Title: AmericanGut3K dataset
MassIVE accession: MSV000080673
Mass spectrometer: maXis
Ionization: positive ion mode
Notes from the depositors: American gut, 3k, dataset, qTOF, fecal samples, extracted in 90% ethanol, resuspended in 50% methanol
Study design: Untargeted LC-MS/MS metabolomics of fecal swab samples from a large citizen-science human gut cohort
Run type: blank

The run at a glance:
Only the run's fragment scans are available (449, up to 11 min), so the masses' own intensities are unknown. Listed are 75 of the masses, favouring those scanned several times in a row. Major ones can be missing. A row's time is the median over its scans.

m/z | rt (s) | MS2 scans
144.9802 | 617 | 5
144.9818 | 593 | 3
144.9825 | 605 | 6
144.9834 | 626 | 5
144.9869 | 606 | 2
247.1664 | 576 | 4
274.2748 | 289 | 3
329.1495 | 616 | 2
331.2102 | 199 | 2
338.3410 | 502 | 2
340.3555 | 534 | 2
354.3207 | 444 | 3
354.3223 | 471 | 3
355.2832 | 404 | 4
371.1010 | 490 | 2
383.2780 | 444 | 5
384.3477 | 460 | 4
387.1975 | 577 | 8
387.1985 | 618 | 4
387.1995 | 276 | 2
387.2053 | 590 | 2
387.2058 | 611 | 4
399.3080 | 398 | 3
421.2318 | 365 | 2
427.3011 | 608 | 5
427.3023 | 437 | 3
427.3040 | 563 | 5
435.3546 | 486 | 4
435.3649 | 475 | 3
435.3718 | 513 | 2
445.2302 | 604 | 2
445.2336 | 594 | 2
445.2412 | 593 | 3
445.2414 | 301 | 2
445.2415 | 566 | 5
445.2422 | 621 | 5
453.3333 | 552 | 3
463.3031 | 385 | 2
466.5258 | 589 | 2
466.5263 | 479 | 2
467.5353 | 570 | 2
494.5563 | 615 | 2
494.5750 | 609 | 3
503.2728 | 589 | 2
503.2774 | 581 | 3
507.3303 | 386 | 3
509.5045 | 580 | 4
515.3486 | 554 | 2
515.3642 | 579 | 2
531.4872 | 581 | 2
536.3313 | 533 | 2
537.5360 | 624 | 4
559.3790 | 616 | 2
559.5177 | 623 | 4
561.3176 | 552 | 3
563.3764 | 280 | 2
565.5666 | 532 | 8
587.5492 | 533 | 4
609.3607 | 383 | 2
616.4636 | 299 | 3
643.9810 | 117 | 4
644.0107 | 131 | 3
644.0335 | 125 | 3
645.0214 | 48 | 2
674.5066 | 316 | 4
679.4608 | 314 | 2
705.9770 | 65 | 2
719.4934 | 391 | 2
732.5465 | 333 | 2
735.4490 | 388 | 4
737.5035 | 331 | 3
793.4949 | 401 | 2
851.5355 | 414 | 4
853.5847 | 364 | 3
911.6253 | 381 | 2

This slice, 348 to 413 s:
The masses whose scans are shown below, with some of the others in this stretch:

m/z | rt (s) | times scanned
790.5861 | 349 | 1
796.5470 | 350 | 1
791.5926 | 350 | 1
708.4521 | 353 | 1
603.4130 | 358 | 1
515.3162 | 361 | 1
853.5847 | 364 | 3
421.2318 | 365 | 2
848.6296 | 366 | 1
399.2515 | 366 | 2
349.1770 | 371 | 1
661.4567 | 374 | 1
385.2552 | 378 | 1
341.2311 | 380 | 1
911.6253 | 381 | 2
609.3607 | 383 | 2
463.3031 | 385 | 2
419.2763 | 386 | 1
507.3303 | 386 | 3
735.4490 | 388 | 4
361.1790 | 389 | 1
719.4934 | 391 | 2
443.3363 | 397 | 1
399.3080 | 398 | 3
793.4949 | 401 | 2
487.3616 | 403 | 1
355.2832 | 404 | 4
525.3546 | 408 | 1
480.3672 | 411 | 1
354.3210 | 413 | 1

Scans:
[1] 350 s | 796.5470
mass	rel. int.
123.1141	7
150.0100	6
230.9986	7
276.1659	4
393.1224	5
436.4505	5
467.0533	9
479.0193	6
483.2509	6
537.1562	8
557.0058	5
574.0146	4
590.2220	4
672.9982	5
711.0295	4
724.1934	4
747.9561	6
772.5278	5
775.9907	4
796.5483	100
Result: Ion formula probably C42H80NNaO9P+. This ion alone may not settle the call.

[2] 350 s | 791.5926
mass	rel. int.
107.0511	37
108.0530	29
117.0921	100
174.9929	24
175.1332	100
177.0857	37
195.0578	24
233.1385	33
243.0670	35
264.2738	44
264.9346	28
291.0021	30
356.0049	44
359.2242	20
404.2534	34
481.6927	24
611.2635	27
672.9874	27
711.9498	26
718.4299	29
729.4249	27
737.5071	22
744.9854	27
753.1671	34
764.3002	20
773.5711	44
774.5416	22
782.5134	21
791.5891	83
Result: Ion formula probably C42H84N2O9P+. This scan alone may not settle the call.

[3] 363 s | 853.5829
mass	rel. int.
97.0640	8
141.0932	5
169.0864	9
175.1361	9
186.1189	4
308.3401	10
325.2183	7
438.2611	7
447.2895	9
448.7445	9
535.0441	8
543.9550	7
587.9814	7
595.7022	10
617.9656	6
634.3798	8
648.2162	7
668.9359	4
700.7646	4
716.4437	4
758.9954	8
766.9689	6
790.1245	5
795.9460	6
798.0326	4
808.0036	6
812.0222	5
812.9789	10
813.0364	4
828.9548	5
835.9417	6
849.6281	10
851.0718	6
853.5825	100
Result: Ion formula C42H86NaO15+; adduct and structure open. This ion alone may not settle the call.

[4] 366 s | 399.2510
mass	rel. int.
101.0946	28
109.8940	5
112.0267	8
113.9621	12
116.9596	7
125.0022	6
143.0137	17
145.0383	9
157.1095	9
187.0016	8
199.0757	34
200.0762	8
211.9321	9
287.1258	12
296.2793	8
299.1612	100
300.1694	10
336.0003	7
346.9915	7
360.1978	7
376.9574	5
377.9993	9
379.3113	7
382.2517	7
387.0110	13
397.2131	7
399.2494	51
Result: Tentatively Tri(butoxyethyl)phosphate, CCCCOCCOP(=O)(OCCOCCCC)OCCOCCCC (C18H39O7P, [M+H]+). Likely class: Organic phosphoric acids and derivatives.
Structure candidates for C18H39O7P [M+H]+, most likely first:
0.71 Tri(butoxyethyl)phosphate, CCCCOCCOP(=O)(OCCOCCCC)OCCOCCCC
0.07 tris[1-(2-methylpropoxy)ethyl] phosphate, CC(C)COC(C)OP(=O)(OC(C)OCC(C)C)OC(C)OCC(C)C
0.22 none of these
Fragment ions:
287.1258: C10H24O7P+
299.1612: C12H28O6P+
399.2494: C18H40O7P+ precursor

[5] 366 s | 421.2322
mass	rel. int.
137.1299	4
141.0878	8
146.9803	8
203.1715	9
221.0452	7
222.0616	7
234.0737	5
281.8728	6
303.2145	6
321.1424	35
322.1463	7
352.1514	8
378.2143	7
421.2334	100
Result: Elutes with scan 4, and the two masses fit one molecule, C18H39O7P, as [M+H]+ there and [M+Na]+ here. Tentatively Tri(butoxyethyl)phosphate, CCCCOCCOP(=O)(OCCOCCCC)OCCOCCCC (C18H39O7P, [M+Na]+). Likely class: Organic phosphoric acids and derivatives.
Structure candidates for C18H39O7P [M+Na]+, most likely first:
0.56 Tri(butoxyethyl)phosphate, CCCCOCCOP(=O)(OCCOCCCC)OCCOCCCC
0.44 none of these
Fragment ions:
141.0878: C6H14NaO2+
321.1424: C12H27NaO6P+
421.2334: C18H39NaO7P+ precursor

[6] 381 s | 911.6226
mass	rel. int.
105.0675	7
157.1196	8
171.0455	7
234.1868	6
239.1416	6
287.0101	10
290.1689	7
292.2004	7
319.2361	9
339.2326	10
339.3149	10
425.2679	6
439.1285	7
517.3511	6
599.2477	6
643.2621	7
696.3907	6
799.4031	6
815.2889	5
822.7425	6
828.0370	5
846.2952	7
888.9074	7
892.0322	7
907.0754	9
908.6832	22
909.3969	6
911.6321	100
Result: Ion formula probably C45H92NaO16+. This ion alone may not settle the call.

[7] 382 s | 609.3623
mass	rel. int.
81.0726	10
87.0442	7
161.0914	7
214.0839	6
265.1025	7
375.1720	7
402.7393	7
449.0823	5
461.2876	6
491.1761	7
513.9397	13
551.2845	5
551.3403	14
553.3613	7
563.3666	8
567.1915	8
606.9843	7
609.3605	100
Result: Ion formula probably C31H54NaO10+. This ion alone may not settle the call.

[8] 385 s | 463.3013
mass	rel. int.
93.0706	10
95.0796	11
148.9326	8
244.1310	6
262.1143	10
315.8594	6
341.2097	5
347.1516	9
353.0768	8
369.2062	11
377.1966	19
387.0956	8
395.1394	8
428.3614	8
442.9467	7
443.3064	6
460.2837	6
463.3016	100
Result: Ion formula probably C25H44NaO6+. This ion alone may not settle the call.

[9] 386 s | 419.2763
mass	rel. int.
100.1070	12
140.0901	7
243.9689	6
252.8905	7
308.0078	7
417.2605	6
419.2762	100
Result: Ion formula probably C25H39O5+. This scan alone may not settle the call.

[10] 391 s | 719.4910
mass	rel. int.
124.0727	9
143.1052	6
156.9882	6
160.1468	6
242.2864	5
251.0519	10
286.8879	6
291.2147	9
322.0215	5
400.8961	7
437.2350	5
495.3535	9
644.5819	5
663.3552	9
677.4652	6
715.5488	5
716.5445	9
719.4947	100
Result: Ion formula probably C36H72NaO12+. This ion alone may not settle the call.

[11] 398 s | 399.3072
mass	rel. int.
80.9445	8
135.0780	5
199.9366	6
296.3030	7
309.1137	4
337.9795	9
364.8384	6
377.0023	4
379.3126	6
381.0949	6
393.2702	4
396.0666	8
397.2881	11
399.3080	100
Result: Ion formula probably C21H44NaO5+. This ion alone may not settle the call.

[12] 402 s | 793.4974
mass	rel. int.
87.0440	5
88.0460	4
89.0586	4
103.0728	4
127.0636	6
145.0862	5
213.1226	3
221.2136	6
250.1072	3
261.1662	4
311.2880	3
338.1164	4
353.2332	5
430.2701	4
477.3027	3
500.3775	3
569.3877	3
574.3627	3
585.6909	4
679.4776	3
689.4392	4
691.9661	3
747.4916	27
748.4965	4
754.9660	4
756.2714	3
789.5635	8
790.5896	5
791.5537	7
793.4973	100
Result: Neutral losses: CH2O2 to 747.4916. By mass alone: 145.0862 C7H13O3+, 89.0586 C4H9O2+, 87.0440 C4H7O2+. Possible markers: 89.0586 (polyethylene glycol unit).

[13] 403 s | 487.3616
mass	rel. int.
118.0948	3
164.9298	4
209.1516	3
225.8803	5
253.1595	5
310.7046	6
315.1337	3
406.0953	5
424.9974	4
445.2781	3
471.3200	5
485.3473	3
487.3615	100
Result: Ion formula probably C25H52NaO7+. This ion alone may not settle the call.

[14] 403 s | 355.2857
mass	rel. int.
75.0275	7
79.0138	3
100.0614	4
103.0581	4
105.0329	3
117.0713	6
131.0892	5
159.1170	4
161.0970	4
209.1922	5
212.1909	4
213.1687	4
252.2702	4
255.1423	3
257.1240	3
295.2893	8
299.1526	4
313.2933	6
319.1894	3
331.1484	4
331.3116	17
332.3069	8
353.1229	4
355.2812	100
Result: Ion formula probably C21H39O4+. This scan alone may not settle the call.

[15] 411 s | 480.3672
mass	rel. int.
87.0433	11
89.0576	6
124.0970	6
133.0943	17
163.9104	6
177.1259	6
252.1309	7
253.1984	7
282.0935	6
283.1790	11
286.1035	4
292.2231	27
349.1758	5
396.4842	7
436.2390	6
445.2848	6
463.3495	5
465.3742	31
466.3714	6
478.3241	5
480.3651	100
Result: Ion formula probably C26H51NNaO5+. This ion alone may not settle the call.

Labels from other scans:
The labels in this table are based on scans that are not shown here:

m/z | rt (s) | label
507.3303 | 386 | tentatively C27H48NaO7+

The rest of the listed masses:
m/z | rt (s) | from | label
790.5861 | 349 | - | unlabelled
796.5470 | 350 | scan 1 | tentatively C42H80NNaO9P+
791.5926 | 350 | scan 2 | tentatively C42H84N2O9P+
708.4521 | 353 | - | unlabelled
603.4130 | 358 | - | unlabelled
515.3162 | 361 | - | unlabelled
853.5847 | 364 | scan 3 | probably C42H86NaO15+
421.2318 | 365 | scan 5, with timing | probably [M+Na]+ of the molecule that gives 399.2515 (tentatively Tri(butoxyethyl)phosphate), usually a lab contaminant
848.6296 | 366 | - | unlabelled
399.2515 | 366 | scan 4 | tentatively Tri(butoxyethyl)phosphate, C18H39O7P [M+H]+, usually a lab contaminant
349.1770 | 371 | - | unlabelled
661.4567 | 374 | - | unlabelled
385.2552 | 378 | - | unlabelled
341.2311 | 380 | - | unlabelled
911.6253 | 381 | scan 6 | tentatively C45H92NaO16+
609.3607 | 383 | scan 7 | tentatively C31H54NaO10+
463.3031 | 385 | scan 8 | tentatively C25H44NaO6+
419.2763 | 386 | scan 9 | tentatively C25H39O5+
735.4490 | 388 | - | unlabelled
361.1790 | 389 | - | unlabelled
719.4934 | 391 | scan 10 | tentatively C36H72NaO12+
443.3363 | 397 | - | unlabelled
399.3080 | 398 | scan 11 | tentatively C21H44NaO5+
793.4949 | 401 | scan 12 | unlabelled
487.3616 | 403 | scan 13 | tentatively C25H52NaO7+
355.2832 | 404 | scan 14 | tentatively C21H39O4+
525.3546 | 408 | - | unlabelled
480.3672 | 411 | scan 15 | tentatively C26H51NNaO5+
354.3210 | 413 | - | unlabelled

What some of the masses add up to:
- At 366 s, 2 masses probably come from one molecule, tentatively Tri(butoxyethyl)phosphate (C18H39O7P), usually a lab contaminant: 399.2515 [M+H]+ and 421.2318 [M+Na]+.